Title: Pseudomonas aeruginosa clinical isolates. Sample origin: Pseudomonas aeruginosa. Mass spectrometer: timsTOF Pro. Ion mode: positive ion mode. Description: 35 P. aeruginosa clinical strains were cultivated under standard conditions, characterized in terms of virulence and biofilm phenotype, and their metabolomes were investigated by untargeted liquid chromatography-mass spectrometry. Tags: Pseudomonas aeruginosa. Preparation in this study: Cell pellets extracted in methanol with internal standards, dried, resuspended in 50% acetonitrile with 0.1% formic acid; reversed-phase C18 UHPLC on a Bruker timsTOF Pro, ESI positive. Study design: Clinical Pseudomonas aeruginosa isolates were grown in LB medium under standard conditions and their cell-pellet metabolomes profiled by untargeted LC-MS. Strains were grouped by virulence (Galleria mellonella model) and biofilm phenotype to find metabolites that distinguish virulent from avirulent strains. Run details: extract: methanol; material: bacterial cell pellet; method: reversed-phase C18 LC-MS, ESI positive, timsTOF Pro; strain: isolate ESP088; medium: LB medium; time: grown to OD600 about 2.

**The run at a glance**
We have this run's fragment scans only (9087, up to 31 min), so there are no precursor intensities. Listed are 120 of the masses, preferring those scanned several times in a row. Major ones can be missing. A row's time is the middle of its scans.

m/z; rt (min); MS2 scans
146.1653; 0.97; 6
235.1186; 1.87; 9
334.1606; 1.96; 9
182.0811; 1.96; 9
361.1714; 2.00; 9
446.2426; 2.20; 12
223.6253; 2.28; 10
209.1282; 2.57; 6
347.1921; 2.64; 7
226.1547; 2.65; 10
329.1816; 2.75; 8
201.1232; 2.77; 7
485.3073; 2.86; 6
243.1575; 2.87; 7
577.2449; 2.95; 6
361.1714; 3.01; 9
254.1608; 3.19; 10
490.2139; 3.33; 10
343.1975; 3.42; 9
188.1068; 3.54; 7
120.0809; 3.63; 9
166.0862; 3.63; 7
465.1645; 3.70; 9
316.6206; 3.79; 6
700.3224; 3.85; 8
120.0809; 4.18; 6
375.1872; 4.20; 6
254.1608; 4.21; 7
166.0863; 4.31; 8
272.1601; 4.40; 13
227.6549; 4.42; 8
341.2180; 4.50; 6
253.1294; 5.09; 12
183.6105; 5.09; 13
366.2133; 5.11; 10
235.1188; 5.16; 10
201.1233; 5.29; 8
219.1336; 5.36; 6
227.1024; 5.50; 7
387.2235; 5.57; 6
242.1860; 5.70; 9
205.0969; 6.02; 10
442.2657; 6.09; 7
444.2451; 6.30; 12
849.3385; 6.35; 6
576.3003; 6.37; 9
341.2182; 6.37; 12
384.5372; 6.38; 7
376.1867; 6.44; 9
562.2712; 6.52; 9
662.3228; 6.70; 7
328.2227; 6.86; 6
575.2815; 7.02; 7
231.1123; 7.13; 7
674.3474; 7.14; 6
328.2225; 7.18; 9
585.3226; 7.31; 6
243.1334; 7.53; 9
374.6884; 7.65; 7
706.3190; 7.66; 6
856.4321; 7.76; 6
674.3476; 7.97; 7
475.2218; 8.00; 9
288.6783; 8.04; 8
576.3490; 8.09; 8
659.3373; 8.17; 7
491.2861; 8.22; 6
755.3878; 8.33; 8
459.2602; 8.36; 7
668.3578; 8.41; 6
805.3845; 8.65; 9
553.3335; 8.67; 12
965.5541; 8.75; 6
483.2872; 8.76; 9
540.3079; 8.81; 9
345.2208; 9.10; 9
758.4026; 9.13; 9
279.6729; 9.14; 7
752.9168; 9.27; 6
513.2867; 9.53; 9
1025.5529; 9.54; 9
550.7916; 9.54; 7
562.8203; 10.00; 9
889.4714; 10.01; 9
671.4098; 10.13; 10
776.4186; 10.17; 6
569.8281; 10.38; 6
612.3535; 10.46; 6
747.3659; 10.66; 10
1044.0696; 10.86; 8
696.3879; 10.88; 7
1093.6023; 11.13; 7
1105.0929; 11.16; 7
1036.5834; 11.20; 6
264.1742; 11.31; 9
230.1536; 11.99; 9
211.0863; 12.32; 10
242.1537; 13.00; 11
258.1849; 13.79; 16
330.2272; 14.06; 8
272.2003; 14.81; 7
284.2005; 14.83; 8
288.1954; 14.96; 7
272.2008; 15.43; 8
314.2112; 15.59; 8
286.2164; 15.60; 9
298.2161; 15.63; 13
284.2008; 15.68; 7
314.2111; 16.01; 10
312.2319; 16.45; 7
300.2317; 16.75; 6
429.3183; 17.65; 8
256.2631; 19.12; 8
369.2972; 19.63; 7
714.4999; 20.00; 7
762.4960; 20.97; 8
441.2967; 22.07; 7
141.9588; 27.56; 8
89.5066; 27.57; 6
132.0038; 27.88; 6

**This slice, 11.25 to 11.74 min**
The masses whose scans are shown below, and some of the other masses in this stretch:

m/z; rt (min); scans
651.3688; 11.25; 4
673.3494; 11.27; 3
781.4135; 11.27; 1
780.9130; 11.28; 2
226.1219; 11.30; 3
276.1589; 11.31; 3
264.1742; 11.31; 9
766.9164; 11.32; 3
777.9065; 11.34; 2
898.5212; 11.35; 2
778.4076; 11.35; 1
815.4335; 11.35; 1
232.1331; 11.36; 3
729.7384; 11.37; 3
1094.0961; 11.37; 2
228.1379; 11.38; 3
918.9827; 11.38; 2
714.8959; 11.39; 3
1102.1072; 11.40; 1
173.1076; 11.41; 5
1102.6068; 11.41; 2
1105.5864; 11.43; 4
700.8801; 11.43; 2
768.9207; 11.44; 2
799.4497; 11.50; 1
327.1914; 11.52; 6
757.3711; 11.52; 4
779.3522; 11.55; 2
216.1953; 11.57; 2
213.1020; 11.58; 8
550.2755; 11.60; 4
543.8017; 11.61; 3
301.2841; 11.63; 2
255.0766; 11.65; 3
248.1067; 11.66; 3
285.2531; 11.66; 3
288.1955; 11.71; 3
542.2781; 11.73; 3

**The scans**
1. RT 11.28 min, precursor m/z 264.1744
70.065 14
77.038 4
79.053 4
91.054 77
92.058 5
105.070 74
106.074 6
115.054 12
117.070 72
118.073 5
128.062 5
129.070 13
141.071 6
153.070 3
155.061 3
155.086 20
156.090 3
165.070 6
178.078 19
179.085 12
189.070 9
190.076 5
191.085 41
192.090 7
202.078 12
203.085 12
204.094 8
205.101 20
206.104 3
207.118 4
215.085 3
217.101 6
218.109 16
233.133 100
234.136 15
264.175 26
[M+H]+ of Nortriptyline (C19H21N); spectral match. CNCCC=C1c2ccccc2CCc2ccccc21. Compound class: Benzenoids / Dibenzocycloheptenes.
Peaks: 70.065: C4H8N+ loss of C15H14; 77.038: C6H5+ phenyl; 79.053: C6H7+ loss of C13H15N; 91.054: C7H7+ benzyl/tropylium; 105.070: C8H9+ loss of C11H13N; 115.054: C9H7+ loss of C10H15N; 117.070: C9H9+ loss of C10H13N; 129.070: C10H9+ loss of C9H13N; 141.071: C11H9+ loss of C8H13N; 153.070: C12H9+ loss of C7H13N; 155.086: C12H11+ loss of C7H11N; 165.070: C13H9+ loss of C6H13N; 178.078: C14H10+•; 179.085: C14H11+ loss of C5H11N; 191.085: C15H11+ loss of C4H11N; 205.101: C16H13+ (*C=C1c2ccccc2CCc2ccccc21); 207.118: C16H15+ (*C=C1c2ccccc2CCc2ccccc21); 218.109: C17H14+•; 233.133: C18H17+ loss of CH5N; 264.175: C19H22N+ (precursor)

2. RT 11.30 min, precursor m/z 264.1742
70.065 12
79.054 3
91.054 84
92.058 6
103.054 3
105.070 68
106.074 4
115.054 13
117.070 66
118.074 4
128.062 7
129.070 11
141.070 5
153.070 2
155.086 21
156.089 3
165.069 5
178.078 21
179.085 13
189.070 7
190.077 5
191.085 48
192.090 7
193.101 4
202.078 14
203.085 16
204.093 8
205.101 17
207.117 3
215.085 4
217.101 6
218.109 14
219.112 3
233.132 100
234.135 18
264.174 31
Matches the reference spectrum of Nortriptyline. Formula C19H21N, ion [M+H]+, structure CNCCC=C1c2ccccc2CCc2ccccc21. Belongs to Dibenzocycloheptenes.
Peaks: 70.065: C4H8N+ loss of C15H14; 79.054: C6H7+ loss of C13H15N; 91.054: C7H7+ benzyl/tropylium; 103.054: C8H7+ loss of C11H15N; 105.070: C8H9+ loss of C11H13N; 115.054: C9H7+ loss of C10H15N; 117.070: C9H9+ loss of C10H13N; 129.070: C10H9+ loss of C9H13N; 141.070: C11H9+ loss of C8H13N; 153.070: C12H9+ loss of C7H13N; 155.086: C12H11+ loss of C7H11N; 165.069: C13H9+ loss of C6H13N; 178.078: C14H10+•; 179.085: C14H11+ loss of C5H11N; 191.085: C15H11+ loss of C4H11N; 193.101: C15H13+ loss of C4H9N; 205.101: C16H13+ (*C=C1c2ccccc2CCc2ccccc21); 207.117: C16H15+ (*C=C1c2ccccc2CCc2ccccc21); 218.109: C17H14+•; 233.132: C18H17+ loss of CH5N; 264.174: C19H22N+ (precursor)

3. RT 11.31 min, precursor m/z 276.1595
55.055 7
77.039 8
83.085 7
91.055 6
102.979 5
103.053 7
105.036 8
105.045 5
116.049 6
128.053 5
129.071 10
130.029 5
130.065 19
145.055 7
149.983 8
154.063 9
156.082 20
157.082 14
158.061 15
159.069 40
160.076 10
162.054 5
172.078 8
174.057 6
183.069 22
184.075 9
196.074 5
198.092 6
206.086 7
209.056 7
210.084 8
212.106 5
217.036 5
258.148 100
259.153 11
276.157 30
Composition C16H22NO3+; not identified further. (p = 0.92).
Peaks: 55.055: C4H7+; 77.039: C6H5+ loss of C10H17NO3; 83.085: C6H11+ loss of C10H11NO3; 91.055: C7H7+ loss of C9H15NO3; 116.049: C8H6N+ loss of C8H16O3; 129.071: C10H9+ loss of C6H13NO3; 130.065: C9H8N+ loss of C7H14O3; 160.076: C10H10NO+ loss of C6H12O2; 198.092: C13H12NO+; 212.106: C14H14NO+; 258.148: C16H20NO2+ loss of H2O; 276.157: C16H22NO3+ (precursor)

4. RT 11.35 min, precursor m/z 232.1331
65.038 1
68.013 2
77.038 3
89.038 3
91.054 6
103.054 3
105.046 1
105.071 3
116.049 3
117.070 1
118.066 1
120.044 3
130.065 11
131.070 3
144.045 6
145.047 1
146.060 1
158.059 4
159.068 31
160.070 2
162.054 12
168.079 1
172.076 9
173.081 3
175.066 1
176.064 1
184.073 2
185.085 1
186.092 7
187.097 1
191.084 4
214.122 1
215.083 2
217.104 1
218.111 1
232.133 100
Likely formula C14H17NO2 ([M+H]+, ion C14H18NO2+). (p = 0.98). Class: Quinolines and derivatives.
Peaks: 68.013: C3H2NO+ loss of C11H16O; 77.038: C6H5+ loss of C8H13NO2; 89.038: C7H5+ loss of C7H13NO2; 91.054: C7H7+ loss of C7H11NO2; 103.054: C8H7+ loss of C6H11NO2; 105.071: C8H9+ loss of C6H9NO2; 116.049: C8H6N+ loss of C6H12O2; 117.070: C9H9+ loss of C5H9NO2; 118.066: C8H8N+ loss of C6H10O2; 120.044: C7H6NO+ loss of C7H12O; 130.065: C9H8N+ loss of C5H10O2; 144.045: C9H6NO+ loss of C5H12O; 158.059: C10H8NO+ loss of C4H10O; 159.068: C10H9NO+•; 162.054: C9H8NO2+ loss of C5H10; 172.076: C11H10NO+ loss of C3H8O; 186.092: C12H12NO+ loss of C2H6O; 232.133: C14H18NO2+ (precursor)
Ranked candidates for C14H17NO2 [M+H]+: 1-hydroxy-2-pentylquinolin-4-one, CCCCCc1cc(=O)c2ccccc2n1O (0.33); other (0.67)

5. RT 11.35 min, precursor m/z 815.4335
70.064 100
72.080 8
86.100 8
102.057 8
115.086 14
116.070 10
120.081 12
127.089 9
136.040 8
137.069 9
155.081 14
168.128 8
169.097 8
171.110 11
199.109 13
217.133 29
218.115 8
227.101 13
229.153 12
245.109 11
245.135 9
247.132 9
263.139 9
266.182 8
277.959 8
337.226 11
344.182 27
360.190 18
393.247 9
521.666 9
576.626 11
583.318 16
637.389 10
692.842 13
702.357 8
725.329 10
Fragments with one fitting formula: 120.081 C8H10N+, 115.086 C5H11N2O+, 72.080 C4H10N+.

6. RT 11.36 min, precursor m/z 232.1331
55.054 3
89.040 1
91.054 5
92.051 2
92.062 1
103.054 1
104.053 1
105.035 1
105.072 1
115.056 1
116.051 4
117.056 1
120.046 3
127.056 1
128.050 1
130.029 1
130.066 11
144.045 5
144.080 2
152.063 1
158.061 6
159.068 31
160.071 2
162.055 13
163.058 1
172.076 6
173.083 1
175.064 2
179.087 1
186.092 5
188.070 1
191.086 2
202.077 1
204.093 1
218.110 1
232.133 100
Likely formula C14H17NO2 ([M+H]+, ion C14H18NO2+). (p = 0.98). Class: Quinolines and derivatives.
Peaks: 55.054: C4H7+ loss of C10H11NO2; 91.054: C7H7+ loss of C7H11NO2; 103.054: C8H7+ loss of C6H11NO2; 130.066: C9H8N+ loss of C5H10O2; 144.045: C9H6NO+ loss of C5H12O; 144.080: C10H10N+ loss of C4H8O2; 158.061: C10H8NO+ loss of C4H10O; 159.068: C10H9NO+•; 162.055: C9H8NO2+ loss of C5H10; 172.076: C11H10NO+ loss of C3H8O; 186.092: C12H12NO+ loss of C2H6O; 232.133: C14H18NO2+ (precursor)
Ranked candidates for C14H17NO2 [M+H]+: 1-hydroxy-2-pentylquinolin-4-one, CCCCCc1cc(=O)c2ccccc2n1O (0.33); other (0.67)

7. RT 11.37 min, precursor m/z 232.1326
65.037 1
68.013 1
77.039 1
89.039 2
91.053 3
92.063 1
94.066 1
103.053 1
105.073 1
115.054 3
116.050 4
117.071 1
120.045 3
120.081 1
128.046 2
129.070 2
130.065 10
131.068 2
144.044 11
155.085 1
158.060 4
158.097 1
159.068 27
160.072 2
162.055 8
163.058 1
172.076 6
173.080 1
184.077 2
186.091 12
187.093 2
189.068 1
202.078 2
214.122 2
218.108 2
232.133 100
Likely formula C14H17NO2 ([M+H]+, ion C14H18NO2+). (p = 0.97). Class: Quinolines and derivatives.
Peaks: 68.013: C3H2NO+ loss of C11H16O; 77.039: C6H5+ loss of C8H13NO2; 89.039: C7H5+ loss of C7H13NO2; 91.053: C7H7+ loss of C7H11NO2; 94.066: C6H8N+ loss of C8H10O2; 115.054: C9H7+ loss of C5H11NO2; 116.050: C8H6N+ loss of C6H12O2; 117.071: C9H9+ loss of C5H9NO2; 120.045: C7H6NO+ loss of C7H12O; 120.081: C8H10N+ loss of C6H8O2; 129.070: C10H9+ loss of C4H9NO2; 130.065: C9H8N+ loss of C5H10O2; 144.044: C9H6NO+ loss of C5H12O; 158.060: C10H8NO+ loss of C4H10O; 158.097: C11H12N+ loss of C3H6O2; 159.068: C10H9NO+•; 162.055: C9H8NO2+ loss of C5H10; 172.076: C11H10NO+ loss of C3H8O; 184.077: C12H10NO+; 186.091: C12H12NO+ loss of C2H6O; 214.122: C14H16NO+ loss of H2O; 232.133: C14H18NO2+ (precursor)
Ranked candidates for C14H17NO2 [M+H]+: 1-hydroxy-2-pentylquinolin-4-one, CCCCCc1cc(=O)c2ccccc2n1O (0.33); other (0.67)

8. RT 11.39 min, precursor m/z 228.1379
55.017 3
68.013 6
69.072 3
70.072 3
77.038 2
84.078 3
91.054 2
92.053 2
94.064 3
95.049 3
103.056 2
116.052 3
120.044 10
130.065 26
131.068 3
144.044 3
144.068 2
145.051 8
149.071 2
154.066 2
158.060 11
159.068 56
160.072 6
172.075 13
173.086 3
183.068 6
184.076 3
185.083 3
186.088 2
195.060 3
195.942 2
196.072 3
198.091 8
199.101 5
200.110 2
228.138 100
Composition C15H18NO+; not identified further. (p = 1.00). Class: Quinolines and derivatives.
Peaks: 55.017: C3H3O+ loss of C12H15N; 68.013: C3H2NO+ loss of C12H16; 91.054: C7H7+ loss of C8H11NO; 94.064: C6H8N+ loss of C9H10O; 95.049: C6H7O+ loss of C9H11N; 120.044: C7H6NO+ loss of C8H12; 130.065: C9H8N+ loss of C6H10O; 144.044: C9H6NO+ loss of C6H12; 154.066: C11H8N+ loss of C4H10O; 158.060: C10H8NO+ loss of C5H10; 159.068: C10H9NO+•; 172.075: C11H10NO+ loss of C4H8; 184.076: C12H10NO+ loss of C3H8; 198.091: C13H12NO+ loss of C2H6; 228.138: C15H18NO+ (precursor)

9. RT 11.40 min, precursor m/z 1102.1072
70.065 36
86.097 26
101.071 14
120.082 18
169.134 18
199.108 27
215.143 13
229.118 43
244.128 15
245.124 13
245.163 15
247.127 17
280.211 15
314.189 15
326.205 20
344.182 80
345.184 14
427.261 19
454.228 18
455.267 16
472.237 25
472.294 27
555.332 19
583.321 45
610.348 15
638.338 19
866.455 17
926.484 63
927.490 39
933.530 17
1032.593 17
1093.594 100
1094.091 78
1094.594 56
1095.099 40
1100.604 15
Fragments with one fitting formula: 169.134 C9H17N2O+, 101.071 C4H9N2O+, 86.097 C5H12N+, 70.065 C4H8N+.

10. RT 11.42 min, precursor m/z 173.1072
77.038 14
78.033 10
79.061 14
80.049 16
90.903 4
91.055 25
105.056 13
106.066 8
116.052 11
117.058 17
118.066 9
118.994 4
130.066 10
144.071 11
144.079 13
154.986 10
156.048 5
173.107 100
Composition C11H13N2+; not identified further. (p = 0.95).
Peaks: 77.038: C6H5+ loss of C5H8N2; 78.033: C5H4N+ loss of C6H9N; 80.049: C5H6N+ loss of C6H7N; 91.055: C7H7+ loss of C4H6N2; 106.066: C7H8N+ loss of C4H5N; 117.058: C8H7N+•; 130.066: C9H8N+ loss of C2H5N; 173.107: C11H13N2+ (precursor)

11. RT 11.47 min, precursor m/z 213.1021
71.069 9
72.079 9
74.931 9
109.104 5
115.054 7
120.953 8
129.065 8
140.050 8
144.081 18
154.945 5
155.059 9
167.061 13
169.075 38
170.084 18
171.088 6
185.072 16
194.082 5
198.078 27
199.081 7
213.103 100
Likely formula C13H12N2O ([M+H]+, ion C13H13N2O+). (p = 0.96).
Peaks: 115.054: C9H7+ loss of C4H6N2O; 140.050: C10H6N+ loss of C3H7NO; 144.081: C10H10N+ loss of C3H3NO; 167.061: C11H7N2+ loss of C2H6O; 169.075: C11H9N2+ loss of C2H4O; 170.084: C11H10N2+•; 198.078: C12H10N2O+•; 213.103: C13H13N2O+ (precursor)
Ranked candidates for C13H12N2O [M+H]+: Harmine, COc1ccc2c(c1)[nH]c1c(C)nccc12 (0.43); 6-Methoxyharman, COc1ccc2[nH]c3c(C)nccc3c2c1 (0.10); other (0.47)

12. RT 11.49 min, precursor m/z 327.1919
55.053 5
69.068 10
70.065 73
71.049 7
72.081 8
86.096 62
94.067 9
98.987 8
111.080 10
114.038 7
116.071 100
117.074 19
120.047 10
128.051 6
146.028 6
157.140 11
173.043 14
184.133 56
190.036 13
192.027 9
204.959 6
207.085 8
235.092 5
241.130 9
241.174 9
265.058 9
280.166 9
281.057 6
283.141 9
Likely formula C16H26N2O5 ([M+H]+, ion C16H27N2O5+). (p = 0.91). Class: Carboxylic acids and derivatives.
Peaks: 55.053: C4H7+; 70.065: C4H8N+; 71.049: C4H7O+; 72.081: C4H10N+; 86.096: C5H12N+; 111.080: C7H11O+; 116.071: C5H10NO2+; 184.133: C10H18NO2+ loss of C6H9NO3

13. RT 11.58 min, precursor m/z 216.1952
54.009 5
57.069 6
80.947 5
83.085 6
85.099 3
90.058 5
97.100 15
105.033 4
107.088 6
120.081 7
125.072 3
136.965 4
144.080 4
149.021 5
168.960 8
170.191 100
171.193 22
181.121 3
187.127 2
Likely formula C12H25NO2 ([M+H]+, ion C12H26NO2+). (p = 0.97). Class: Carboxylic acids and derivatives.
Peaks: 57.069: C4H9+ loss of C8H17NO2; 83.085: C6H11+ loss of C6H15NO2; 97.100: C7H13+ loss of C5H13NO2; 170.191: C11H24N+ loss of CH2O2

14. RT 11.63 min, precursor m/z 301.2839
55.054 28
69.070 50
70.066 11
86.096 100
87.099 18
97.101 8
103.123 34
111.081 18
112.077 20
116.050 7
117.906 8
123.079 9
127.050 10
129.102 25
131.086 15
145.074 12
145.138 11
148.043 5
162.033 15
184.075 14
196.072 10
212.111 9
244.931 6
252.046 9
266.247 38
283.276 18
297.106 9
Likely formula C17H36N2O2 ([M+H]+, ion C17H37N2O2+). (p = 0.92).
Peaks: 55.054: C4H7+; 69.070: C5H9+; 70.066: C4H8N+; 86.096: C5H12N+; 97.101: C7H13+; 103.123: C5H15N2+ loss of C12H22O2; 111.081: C7H11O+; 129.102: C6H13N2O+ loss of C11H24O; 131.086: C10H11+; 266.247: C17H32NO+ loss of H2O + NH3

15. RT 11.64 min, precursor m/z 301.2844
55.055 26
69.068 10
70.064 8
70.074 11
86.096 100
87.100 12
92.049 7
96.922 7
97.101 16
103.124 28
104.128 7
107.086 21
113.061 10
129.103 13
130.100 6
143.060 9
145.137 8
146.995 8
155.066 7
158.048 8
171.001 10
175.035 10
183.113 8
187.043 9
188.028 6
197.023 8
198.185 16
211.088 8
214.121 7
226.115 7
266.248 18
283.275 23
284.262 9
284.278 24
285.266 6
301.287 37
Likely formula C17H36N2O2 ([M+H]+, ion C17H37N2O2+). (p = 0.71).
Peaks: 55.055: C4H7+; 86.096: C5H12N+; 92.049: C6H6N+; 97.101: C7H13+; 103.124: C5H15N2+ loss of C12H22O2; 107.086: C8H11+; 129.103: C6H13N2O+ loss of C11H24O; 198.185: C12H24NO+ loss of C5H13NO; 266.248: C17H32NO+ loss of H2O + NH3; 283.275: C17H35N2O+ loss of H2O; 301.287: C17H37N2O2+ (precursor)

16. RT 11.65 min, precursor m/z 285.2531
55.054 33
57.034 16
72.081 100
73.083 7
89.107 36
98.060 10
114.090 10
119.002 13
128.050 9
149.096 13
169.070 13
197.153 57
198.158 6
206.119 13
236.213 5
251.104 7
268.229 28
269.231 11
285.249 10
Likely formula C16H32N2O2 ([M+H]+, ion C16H33N2O2+). (p = 0.96).
Peaks: 55.054: C4H7+; 57.034: C3H5O+; 72.081: C4H10N+; 89.107: C4H13N2+ loss of C12H20O2; 98.060: C5H8NO+ loss of C11H25NO; 114.090: C6H12NO+ loss of C10H21NO; 149.096: C10H13O+; 197.153: C12H21O2+ loss of C4H12N2; 268.229: C16H30NO2+ loss of NH3
Ranked candidates for C16H32N2O2 [M+H]+: CCCCCCCCCC(=O)CC(=O)NCCCCN (in silico) (0.22); other (0.78)

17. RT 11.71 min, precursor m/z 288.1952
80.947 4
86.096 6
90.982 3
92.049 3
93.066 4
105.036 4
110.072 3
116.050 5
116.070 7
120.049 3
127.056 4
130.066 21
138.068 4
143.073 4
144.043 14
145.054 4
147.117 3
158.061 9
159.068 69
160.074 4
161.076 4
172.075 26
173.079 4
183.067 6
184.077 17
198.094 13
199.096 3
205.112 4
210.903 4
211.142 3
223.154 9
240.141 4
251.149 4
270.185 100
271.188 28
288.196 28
Composition C18H26NO2+; not identified further. (p = 1.00). Class: Quinolines and derivatives.
Peaks: 86.096: C5H12N+; 116.050: C8H6N+ loss of C10H20O2; 116.070: C5H10NO2+ loss of C13H16; 130.066: C9H8N+ loss of C9H18O2; 158.061: C10H8NO+ loss of C8H18O; 159.068: C10H9NO+•; 172.075: C11H10NO+ loss of C7H16O; 270.185: C18H24NO+ loss of H2O; 288.196: C18H26NO2+ (precursor)

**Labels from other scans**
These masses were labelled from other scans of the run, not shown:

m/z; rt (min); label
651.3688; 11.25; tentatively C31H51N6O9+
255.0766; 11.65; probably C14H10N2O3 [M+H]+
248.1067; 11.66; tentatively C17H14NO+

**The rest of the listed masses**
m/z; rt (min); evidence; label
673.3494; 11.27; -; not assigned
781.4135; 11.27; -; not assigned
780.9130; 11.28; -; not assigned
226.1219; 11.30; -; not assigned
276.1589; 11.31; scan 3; C16H22NO3+
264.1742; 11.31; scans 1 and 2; putatively Nortriptyline, C19H21N [M+H]+
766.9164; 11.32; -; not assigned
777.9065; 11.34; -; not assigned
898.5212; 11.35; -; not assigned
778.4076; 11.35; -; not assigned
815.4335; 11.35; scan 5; not assigned
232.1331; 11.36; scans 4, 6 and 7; probably C14H17NO2 [M+H]+
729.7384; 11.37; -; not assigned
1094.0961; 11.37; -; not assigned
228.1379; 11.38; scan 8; C15H18NO+
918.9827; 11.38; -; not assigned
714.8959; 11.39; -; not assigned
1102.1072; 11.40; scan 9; not assigned
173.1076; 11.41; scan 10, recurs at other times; C11H13N2+ (perhaps background, or a peak's tail)
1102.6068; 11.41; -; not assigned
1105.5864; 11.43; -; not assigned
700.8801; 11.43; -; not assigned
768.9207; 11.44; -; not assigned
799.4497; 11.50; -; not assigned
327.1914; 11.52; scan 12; probably C16H26N2O5 [M+H]+
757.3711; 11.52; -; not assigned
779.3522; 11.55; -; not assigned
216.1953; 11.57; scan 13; probably C12H25NO2 [M+H]+
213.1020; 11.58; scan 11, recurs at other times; probably C13H12N2O [M+H]+ (perhaps background, or a peak's tail)
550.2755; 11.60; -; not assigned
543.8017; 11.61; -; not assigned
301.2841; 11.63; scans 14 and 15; probably C17H36N2O2 [M+H]+
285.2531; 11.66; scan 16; probably C16H32N2O2 [M+H]+
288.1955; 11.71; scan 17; C18H26NO2+
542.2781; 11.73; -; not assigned